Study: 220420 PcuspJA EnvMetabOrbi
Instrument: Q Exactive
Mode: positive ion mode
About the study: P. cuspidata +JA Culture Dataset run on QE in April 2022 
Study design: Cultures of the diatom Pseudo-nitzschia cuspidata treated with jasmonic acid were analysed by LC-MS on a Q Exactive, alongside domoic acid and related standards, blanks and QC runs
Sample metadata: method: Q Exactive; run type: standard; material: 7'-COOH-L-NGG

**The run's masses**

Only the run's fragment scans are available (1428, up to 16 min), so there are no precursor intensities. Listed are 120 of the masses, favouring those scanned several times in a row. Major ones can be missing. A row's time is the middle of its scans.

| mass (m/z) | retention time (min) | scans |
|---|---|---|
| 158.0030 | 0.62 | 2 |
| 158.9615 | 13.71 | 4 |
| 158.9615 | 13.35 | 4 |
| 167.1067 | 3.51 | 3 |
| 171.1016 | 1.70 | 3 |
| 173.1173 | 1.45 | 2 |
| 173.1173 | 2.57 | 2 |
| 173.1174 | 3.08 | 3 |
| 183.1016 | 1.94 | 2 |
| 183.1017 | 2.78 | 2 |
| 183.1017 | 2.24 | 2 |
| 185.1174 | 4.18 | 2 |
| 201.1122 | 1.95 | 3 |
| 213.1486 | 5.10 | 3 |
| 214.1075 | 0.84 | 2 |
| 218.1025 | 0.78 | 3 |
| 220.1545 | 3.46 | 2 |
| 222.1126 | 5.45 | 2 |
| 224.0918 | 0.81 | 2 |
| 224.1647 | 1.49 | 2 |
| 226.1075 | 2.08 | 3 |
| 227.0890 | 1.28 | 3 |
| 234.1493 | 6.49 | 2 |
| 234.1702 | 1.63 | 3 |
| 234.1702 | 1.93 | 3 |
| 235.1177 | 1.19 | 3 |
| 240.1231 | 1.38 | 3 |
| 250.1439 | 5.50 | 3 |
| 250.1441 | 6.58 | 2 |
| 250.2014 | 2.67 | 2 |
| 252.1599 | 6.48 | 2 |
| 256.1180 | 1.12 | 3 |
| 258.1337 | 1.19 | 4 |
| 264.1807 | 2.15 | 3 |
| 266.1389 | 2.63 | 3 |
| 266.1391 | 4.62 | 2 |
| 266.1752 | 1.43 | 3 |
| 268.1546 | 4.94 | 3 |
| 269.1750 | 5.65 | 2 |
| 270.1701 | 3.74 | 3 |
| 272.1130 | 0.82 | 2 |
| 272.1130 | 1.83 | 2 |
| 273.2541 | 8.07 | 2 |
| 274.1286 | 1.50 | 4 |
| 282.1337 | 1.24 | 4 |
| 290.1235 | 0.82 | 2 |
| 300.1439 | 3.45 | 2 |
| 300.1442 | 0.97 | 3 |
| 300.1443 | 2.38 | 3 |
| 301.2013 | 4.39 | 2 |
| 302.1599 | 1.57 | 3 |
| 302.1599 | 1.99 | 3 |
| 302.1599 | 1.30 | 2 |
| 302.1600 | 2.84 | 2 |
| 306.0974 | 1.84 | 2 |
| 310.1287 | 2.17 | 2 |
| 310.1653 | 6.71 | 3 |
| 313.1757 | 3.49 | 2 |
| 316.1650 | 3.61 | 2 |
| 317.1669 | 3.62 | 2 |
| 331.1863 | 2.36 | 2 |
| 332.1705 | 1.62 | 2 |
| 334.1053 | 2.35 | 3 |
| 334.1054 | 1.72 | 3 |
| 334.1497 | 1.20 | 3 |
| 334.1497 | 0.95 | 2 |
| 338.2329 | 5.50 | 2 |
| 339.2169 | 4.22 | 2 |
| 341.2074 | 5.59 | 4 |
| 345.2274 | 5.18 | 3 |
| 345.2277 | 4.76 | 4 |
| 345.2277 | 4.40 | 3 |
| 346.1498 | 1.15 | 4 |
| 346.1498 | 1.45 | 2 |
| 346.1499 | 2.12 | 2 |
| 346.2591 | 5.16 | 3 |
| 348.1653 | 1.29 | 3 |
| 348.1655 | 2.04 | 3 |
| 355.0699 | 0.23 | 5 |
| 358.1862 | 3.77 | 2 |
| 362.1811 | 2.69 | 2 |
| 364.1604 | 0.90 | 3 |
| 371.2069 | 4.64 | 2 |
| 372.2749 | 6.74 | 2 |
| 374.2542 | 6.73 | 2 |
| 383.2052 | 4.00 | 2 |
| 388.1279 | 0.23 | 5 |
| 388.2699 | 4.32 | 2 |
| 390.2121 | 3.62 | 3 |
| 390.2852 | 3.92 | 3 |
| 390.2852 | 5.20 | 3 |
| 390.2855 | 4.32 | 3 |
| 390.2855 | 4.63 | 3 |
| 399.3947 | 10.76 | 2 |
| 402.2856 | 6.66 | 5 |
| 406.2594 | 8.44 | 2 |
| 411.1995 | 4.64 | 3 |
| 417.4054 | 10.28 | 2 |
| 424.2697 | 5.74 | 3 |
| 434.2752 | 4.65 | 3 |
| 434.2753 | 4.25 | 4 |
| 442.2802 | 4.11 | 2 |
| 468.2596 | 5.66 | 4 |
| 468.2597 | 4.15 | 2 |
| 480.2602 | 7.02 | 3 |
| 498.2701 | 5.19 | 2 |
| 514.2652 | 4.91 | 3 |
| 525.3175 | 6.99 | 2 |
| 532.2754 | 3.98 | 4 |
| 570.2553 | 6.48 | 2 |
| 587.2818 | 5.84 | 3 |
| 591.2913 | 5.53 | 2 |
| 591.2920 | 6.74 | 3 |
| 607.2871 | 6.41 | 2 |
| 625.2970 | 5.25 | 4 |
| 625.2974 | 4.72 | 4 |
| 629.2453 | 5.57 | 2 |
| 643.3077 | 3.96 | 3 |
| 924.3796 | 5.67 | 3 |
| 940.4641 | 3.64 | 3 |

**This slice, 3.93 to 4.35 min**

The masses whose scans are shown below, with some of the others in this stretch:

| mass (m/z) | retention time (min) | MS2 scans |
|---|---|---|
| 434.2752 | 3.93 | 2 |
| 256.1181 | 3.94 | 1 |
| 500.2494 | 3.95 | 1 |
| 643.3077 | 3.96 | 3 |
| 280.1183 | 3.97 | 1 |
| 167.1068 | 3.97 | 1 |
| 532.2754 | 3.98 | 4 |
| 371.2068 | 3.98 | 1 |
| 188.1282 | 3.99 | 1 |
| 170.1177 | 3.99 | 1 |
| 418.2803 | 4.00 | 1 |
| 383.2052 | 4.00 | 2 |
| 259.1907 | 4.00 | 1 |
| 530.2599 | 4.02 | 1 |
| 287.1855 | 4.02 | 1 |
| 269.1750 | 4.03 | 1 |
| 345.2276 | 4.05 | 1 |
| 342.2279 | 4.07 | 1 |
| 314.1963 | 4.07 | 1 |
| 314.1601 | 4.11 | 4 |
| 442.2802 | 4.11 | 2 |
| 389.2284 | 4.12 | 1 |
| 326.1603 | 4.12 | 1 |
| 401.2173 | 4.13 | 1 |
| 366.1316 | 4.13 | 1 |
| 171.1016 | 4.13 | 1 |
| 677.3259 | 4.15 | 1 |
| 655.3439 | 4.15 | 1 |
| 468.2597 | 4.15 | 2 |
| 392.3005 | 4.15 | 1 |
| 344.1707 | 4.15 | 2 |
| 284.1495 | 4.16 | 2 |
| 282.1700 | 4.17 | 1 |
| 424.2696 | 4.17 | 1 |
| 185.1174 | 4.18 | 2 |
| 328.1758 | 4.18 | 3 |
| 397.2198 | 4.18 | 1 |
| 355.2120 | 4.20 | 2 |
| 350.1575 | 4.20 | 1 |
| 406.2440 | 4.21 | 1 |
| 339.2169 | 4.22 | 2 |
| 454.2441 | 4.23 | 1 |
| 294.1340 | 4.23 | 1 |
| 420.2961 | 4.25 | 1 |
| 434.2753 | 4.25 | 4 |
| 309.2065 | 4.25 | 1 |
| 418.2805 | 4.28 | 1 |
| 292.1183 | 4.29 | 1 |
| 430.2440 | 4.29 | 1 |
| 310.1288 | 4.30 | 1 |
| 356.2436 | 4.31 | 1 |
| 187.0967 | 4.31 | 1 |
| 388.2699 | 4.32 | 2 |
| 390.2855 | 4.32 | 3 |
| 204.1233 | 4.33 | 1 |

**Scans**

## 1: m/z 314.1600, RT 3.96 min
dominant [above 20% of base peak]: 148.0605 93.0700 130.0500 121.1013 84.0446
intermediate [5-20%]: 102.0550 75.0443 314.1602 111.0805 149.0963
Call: C15H23NO6, [M+H]+, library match (level 2). SMILES CC(=CCNC(CCC(=O)O)C(=O)O)CCC=C(C)C(=O)O

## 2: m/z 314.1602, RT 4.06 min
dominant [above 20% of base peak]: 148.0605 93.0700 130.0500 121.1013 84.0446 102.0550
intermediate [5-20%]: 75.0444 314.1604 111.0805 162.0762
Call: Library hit: CC(=CCNC(CCC(=O)O)C(=O)O)CCC=C(C)C(=O)O; C15H23NO6; [M+H]+.

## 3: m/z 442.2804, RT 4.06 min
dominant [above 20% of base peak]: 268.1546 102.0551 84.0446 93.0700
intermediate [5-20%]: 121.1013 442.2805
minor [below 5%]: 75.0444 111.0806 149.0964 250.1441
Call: Tentative composition C23H40NO7+. Estimated probability 0.80.

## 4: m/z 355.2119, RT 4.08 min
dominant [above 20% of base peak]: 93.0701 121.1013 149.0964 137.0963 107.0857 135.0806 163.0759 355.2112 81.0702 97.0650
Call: Assigned product ions: 149.0964 C10H13O+, 93.0701 C7H9+. The ion is C19H31O6+. Estimated probability 1.00.

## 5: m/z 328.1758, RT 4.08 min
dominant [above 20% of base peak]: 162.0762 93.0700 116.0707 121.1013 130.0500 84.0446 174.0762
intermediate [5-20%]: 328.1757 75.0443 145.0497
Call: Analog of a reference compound (CC(=CCNC(CCC(=O)O)C(=O)O)CCC=C(C)C(=O)O); mass difference +14.0157, +CH2. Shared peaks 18, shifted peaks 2. That gives C16H25NO6 ([M+H]+). Suggests one more CH2 (methylated form or homolog).

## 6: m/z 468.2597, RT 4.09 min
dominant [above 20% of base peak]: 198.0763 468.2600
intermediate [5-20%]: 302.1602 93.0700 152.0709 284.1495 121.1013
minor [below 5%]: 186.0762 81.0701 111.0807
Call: Peaks explained: 302.1602 C14H24NO6+, 198.0763 C9H12NO4+, 93.0700 C7H9+. Tentative composition C24H38NO8+. Estimated probability 0.65.

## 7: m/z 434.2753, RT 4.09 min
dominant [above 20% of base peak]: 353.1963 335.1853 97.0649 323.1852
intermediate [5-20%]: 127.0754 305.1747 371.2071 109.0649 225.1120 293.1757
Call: Assigned product ions: 353.1963 C19H29O6+, 335.1853 C19H27O5+. Ion C21H40NO8+, likely [M+NH4]+ of C21H36O8; structure open. Estimated probability 0.94.

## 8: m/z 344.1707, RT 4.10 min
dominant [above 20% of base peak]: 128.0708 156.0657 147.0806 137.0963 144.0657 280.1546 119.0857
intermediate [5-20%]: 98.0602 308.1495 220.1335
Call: Assigned ions: 156.0657 C7H10NO3+, 128.0708 C6H10NO2+. The ion is C16H26NO7+. Estimated probability 0.97.

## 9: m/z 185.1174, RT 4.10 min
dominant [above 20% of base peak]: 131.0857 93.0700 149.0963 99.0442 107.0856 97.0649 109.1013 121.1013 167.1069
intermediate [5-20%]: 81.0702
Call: Assigned product ions: 149.0963 C10H13O+, 131.0857 C10H11+, 99.0442 C5H7O2+, 93.0700 C7H9+. Ion C10H17O3+, likely [M+H]+ of C10H16O3; structure open. Estimated probability 0.89.

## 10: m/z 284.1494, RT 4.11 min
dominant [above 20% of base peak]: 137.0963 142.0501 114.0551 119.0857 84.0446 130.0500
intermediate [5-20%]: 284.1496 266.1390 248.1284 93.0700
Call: Fragments: 142.0501 C6H8NO3+, 119.0857 C9H11+, 114.0551 C5H8NO2+. The ion is C14H22NO5+. Estimated probability 1.00. Likely class: Carboxylic acids and derivatives.

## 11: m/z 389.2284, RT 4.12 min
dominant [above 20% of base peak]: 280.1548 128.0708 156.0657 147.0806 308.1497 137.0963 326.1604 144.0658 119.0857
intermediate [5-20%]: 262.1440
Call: Fragments with one fitting formula: 156.0657 C7H10NO3+, 144.0658 C6H10NO3+, 128.0708 C6H10NO2+, 119.0857 C9H11+. Candidate ion formulas, none certain: C18H33N2O7+, score 0.71. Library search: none.

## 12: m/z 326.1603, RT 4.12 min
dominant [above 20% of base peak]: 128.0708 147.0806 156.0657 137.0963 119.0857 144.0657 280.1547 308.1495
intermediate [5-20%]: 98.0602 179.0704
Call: Peaks explained: 156.0657 C7H10NO3+, 147.0806 C10H11O+, 128.0708 C6H10NO2+, 119.0857 C9H11+. The ion is C16H24NO6+. Estimated probability 0.99.

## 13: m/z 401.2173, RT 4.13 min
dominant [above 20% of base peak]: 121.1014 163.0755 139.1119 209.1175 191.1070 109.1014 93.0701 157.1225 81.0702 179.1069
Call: Assigned product ions: 163.0755 C10H11O2+, 139.1119 C9H15O+. Tentative composition C20H33O8+. Estimated probability 0.70.

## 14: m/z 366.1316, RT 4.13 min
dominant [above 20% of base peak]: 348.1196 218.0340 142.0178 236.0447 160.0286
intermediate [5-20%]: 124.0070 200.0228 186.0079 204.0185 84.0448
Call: Ion C16H25KNO6+, likely [M+K]+ of C16H25NO6; structure open. This ion alone may not settle the call. Estimated probability 0.73.

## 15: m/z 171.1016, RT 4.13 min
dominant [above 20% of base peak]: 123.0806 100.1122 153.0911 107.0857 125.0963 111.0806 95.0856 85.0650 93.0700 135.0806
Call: Neutral losses: H2O to 153.0911, CH2O2 to 125.0963, C2H4O2 to 111.0806, CH2O2 + H2O to 107.0857. Fragments: 153.0911 C9H13O2+, 125.0963 C8H13O+, 123.0806 C8H11O+, 107.0857 C8H11+. Ion C9H15O3+, likely [M+H]+ of C9H14O3; structure open. Estimated probability 0.71.

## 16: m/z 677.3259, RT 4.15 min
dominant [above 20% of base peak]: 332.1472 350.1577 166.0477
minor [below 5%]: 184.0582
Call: Appears at about the same time as scan 14, and the two masses fit one molecule, C16H25NO6, as [M+K]+ there and [2M+Na]+ here. That would make the ion C32H50N2NaO12+.

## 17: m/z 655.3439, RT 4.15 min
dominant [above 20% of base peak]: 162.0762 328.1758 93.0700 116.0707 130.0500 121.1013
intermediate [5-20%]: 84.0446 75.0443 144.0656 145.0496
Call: Appears at about the same time as scan 14, and the two masses fit one molecule, C16H25NO6, as [M+K]+ there and [2M+H]+ here. That would make the ion C32H51N2O12+.

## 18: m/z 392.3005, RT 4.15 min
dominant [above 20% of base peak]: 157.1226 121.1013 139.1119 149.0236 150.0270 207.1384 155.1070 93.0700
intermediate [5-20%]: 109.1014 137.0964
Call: Fragments with one fitting formula: 157.1226 C9H17O2+, 155.1070 C9H15O2+, 139.1119 C9H15O+, 109.1014 C8H13+, 93.0700 C7H9+. Candidate ion formulas, none certain: C20H42NO6+, score 0.74. The first would be C20H38O6 as [M+NH4]+. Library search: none.

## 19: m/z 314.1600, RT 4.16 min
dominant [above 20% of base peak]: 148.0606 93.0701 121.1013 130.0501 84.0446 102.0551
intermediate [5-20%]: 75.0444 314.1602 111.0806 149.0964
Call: Level 2: C15H23NO6 | [M+H]+ | CC(=CCNC(CCC(=O)O)C(=O)O)CCC=C(C)C(=O)O A positional isomer or stereoisomer could give the same spectrum.

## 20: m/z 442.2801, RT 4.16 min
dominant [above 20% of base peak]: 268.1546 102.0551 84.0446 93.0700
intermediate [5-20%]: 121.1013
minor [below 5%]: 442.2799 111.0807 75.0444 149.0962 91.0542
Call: Tentative composition C23H40NO7+. Estimated probability 0.80.

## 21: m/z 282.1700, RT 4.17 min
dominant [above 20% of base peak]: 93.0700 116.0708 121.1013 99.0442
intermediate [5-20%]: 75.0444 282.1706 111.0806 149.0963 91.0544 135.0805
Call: Fragments: 116.0708 C5H10NO2+, 93.0700 C7H9+, 75.0444 C3H7O2+. Level 3: related to the [M+H]+ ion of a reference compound, CC(=CCNC(CCC(=O)O)C(=O)O)CCC=C(C)C(=O)O, with -O2 (-31.9898 Da). (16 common, 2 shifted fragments) So [M+H]+ of C15H23NO4. Most simply two oxygens fewer, position undetermined. The formula is firmer than the structure.

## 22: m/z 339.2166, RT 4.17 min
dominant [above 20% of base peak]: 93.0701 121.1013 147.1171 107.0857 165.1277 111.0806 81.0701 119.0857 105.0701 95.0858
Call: Ion C19H31O5+, likely [M+H]+ of C19H30O5; structure open. Estimated probability 0.73.

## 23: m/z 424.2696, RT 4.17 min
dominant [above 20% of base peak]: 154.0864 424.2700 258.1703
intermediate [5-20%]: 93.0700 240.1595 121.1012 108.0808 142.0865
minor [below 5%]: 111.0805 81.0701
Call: Fragments: 258.1703 C13H24NO4+, 240.1595 C13H22NO3+, 154.0864 C8H12NO2+, 93.0700 C7H9+. Tentative composition C23H38NO6+. Estimated probability 0.69.

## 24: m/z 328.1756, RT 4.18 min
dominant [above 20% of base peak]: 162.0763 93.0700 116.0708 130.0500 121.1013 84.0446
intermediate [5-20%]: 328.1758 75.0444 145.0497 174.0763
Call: Fragment formulas: 162.0763 C6H12NO4+, 130.0500 C5H8NO3+, 116.0708 C5H10NO2+, 93.0700 C7H9+. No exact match. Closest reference: a known compound, CC(=CCNC(CCC(=O)O)C(=O)O)CCC=C(C)C(=O)O ([M+H]+ 314.1598), shifted by +14.0157 (+CH2). (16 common, 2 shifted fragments) That gives C16H25NO6 ([M+H]+). Suggests one more CH2 (methylated form or homolog).

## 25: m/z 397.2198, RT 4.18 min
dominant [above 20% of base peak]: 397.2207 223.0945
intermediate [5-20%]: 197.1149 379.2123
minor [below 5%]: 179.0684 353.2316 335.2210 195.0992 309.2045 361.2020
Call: Assigned product ions: 223.0945 C10H16NaO4+, 197.1149 C9H18NaO3+, 179.0684 C8H12NaO3+. Tentative composition C19H34NaO7+. Estimated probability 0.82.

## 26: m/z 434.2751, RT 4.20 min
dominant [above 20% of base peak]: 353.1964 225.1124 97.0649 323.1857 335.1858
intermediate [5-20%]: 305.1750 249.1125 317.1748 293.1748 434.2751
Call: Ion C21H40NO8+, likely [M+NH4]+ of C21H36O8; structure open. Estimated probability 0.95.

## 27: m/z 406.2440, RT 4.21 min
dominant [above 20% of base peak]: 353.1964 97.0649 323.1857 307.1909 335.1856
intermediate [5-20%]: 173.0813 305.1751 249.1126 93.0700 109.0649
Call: Assigned ions: 353.1964 C19H29O6+, 97.0649 C6H9O+. Tentative composition C19H36NO8+. Estimated probability 0.81.

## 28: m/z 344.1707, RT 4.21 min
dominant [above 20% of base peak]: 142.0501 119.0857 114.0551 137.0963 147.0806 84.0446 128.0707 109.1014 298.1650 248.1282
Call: Ion C16H26NO7+, likely [M+H]+ of C16H25NO7; structure open. Estimated probability 0.92.

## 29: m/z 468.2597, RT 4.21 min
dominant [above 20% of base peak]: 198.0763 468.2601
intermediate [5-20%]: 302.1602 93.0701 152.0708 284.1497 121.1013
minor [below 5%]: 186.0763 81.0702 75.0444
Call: Tentative composition C24H38NO8+. Estimated probability 0.65.

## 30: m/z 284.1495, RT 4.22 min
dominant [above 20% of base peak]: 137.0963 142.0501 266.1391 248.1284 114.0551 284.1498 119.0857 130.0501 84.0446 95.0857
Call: The ion is C14H22NO5+. Estimated probability 1.00. Likely class: Carboxylic acids and derivatives.

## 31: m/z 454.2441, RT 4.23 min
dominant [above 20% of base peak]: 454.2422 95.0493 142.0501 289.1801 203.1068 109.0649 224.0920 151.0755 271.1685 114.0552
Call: Assigned ions: 142.0501 C6H8NO3+, 95.0493 C6H7O+. The ion is C23H36NO8+. Estimated probability 0.90.

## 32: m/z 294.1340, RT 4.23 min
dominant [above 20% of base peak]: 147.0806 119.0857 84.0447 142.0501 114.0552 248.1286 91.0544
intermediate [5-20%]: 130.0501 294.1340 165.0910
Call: The ion is C15H20NO5+. Estimated probability 1.00. Likely class: Carboxylic acids and derivatives.

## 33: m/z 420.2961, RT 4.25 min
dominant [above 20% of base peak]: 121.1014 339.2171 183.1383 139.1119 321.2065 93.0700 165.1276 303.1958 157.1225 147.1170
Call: Candidate ion formulas, none certain: C21H42NO7+, score 0.79. The first would be C21H38O7 as [M+NH4]+. Under C21H42NO7+: peaks explained: 339.2171 C19H31O5+, 321.2065 C19H29O4+, 183.1383 C11H19O2+, 139.1119 C9H15O+. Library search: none.

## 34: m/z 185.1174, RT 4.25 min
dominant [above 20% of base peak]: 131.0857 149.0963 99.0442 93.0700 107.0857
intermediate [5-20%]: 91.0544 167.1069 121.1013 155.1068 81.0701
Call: Ion C10H17O3+, likely [M+H]+ of C10H16O3; structure open. Estimated probability 0.88.

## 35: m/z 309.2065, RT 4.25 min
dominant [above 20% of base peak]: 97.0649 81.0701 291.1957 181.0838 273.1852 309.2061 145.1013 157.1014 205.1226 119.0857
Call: Fragments: 291.1957 C18H27O3+, 273.1852 C18H25O2+, 157.1014 C12H13+, 145.1013 C11H13+, 97.0649 C6H9O+, 81.0701 C6H9+. The ion is C18H29O4+. Estimated probability 0.99.

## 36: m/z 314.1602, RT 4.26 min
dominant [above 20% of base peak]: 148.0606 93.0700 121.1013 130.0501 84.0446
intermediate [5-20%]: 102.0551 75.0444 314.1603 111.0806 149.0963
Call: [M+H]+ of C15H23NO6; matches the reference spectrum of CC(=CCNC(CCC(=O)O)C(=O)O)CCC=C(C)C(=O)O.

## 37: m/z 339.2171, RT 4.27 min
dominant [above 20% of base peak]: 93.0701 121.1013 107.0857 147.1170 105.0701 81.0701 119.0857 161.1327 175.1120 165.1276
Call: The ion is C19H31O5+. Estimated probability 1.00.

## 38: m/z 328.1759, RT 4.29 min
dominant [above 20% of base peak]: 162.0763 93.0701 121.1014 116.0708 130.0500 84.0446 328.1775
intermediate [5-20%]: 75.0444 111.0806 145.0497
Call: Assigned product ions: 162.0763 C6H12NO4+, 130.0500 C5H8NO3+, 116.0708 C5H10NO2+, 93.0701 C7H9+, 84.0446 C4H6NO+, 75.0444 C3H7O2+. Level 3: related to the [M+H]+ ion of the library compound, CC(=CCNC(CCC(=O)O)C(=O)O)CCC=C(C)C(=O)O, with +CH2 (+14.0157 Da). (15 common, 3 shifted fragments) So [M+H]+ of C16H25NO6. Suggests one more CH2 (methylated form or homolog). The scaffold is a hypothesis.

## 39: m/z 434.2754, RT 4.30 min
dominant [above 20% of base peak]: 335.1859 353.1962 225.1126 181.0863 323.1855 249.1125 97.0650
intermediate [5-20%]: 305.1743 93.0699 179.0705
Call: Assigned product ions: 353.1962 C19H29O6+, 335.1859 C19H27O5+, 323.1855 C18H27O5+, 225.1126 C12H17O4+, 181.0863 C10H13O3+, 97.0650 C6H9O+. Ion C21H40NO8+, likely [M+NH4]+ of C21H36O8; structure open. Estimated probability 0.92.

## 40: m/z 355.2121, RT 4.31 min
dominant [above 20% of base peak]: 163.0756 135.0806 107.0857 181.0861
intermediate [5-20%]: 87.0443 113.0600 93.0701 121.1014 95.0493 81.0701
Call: Assigned ions: 163.0756 C10H11O2+, 135.0806 C9H11O+, 107.0857 C8H11+. Tentative composition C19H31O6+. Estimated probability 0.54.

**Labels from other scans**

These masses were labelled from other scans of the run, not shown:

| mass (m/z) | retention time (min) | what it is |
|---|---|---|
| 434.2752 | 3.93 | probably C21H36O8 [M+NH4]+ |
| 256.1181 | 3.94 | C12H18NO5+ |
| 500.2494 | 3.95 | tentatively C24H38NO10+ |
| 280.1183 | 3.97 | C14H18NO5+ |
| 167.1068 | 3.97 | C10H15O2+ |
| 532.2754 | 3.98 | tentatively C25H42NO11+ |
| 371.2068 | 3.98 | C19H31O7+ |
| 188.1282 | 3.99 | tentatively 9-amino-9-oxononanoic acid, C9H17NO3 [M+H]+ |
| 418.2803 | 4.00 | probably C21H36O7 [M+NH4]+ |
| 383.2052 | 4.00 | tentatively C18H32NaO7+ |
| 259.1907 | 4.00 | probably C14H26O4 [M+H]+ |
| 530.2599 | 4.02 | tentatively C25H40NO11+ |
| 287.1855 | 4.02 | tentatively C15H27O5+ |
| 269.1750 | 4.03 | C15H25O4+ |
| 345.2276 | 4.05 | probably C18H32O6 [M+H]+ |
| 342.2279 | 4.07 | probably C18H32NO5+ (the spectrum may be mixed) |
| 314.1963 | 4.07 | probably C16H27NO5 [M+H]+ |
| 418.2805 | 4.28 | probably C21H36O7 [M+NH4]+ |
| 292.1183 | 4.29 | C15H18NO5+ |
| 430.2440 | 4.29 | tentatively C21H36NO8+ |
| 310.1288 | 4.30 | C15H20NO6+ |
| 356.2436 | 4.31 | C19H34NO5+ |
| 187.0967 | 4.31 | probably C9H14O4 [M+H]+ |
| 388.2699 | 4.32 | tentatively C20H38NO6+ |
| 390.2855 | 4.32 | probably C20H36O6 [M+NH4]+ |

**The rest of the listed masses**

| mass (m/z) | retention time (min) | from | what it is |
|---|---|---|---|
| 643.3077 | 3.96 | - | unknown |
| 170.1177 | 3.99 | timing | probably [M+H-H2O]+ of the molecule that gives 188.1282 (tentatively 9-amino-9-oxononanoic acid) |
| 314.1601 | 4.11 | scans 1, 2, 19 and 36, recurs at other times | putatively CC(=CCNC(CCC(=O)O)C(=O)O)CCC=C(C)C(=O)O, C15H23NO6 [M+H]+ (perhaps background, or a peak's tail) |
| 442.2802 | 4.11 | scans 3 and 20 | tentatively C23H40NO7+ |
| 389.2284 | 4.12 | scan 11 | unknown |
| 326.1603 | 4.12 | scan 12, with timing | probably [M+H-H2O]+ of the molecule that gives 344.1707 (C16H25NO7) |
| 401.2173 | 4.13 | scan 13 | tentatively C20H33O8+ |
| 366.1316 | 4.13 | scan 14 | probably C16H25NO6 [M+K]+ |
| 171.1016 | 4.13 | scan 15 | probably C9H14O3 [M+H]+ |
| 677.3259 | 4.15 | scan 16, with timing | probably [2M+Na]+ of the molecule that gives 366.1316 (C16H25NO6) |
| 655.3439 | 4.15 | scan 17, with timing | probably [2M+H]+ of the molecule that gives 366.1316 (C16H25NO6) |
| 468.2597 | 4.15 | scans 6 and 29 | tentatively C24H38NO8+ |
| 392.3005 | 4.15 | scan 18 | unknown |
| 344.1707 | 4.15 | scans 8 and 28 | probably C16H25NO7 [M+H]+ |
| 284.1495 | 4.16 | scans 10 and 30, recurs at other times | C14H22NO5+ (perhaps background, or a peak's tail) |
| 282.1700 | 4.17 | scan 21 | probably C15H23NO4 [M+H]+ |
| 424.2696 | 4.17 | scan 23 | tentatively C23H38NO6+ |
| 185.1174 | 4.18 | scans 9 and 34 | probably C10H16O3 [M+H]+ |
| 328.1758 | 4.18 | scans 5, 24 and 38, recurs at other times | probably C16H25NO6 [M+H]+ (perhaps background, or a peak's tail) |
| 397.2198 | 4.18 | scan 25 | tentatively C19H34NaO7+ |
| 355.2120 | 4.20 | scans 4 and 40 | C19H31O6+ |
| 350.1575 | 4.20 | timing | probably [M+Na]+ of the molecule that gives 366.1316 (C16H25NO6) |
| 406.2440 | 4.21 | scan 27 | tentatively C19H36NO8+ |
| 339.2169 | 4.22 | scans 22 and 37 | probably C19H30O5 [M+H]+ |
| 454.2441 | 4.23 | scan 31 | C23H36NO8+ |
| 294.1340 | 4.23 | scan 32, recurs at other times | C15H20NO5+ (perhaps background, or a peak's tail) |
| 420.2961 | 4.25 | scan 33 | unknown |
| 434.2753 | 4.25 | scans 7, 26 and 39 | probably C21H36O8 [M+NH4]+ |
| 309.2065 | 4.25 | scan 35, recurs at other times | C18H29O4+ (perhaps background, or a peak's tail) |
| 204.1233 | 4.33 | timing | probably [M+NH4]+ of the molecule that gives 187.0967 (C9H14O4) |

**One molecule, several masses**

- At 3.99 min, 2 masses probably come from one molecule, tentatively 9-amino-9-oxononanoic acid (C9H17NO3): 188.1282 [M+H]+ and 170.1177 [M+H-H2O]+.
- At 4.13 min, 4 masses probably come from one molecule, C16H25NO6: 366.1316 [M+K]+, 350.1575 [M+Na]+, 655.3439 [2M+H]+ and 677.3259 [2M+Na]+.
- At 4.15 min, 2 masses probably come from one molecule, C16H25NO7: 344.1707 [M+H]+ and 326.1603 [M+H-H2O]+.
- At 4.31 min, 2 masses probably come from one molecule, C9H14O4: 187.0967 [M+H]+ and 204.1233 [M+NH4]+.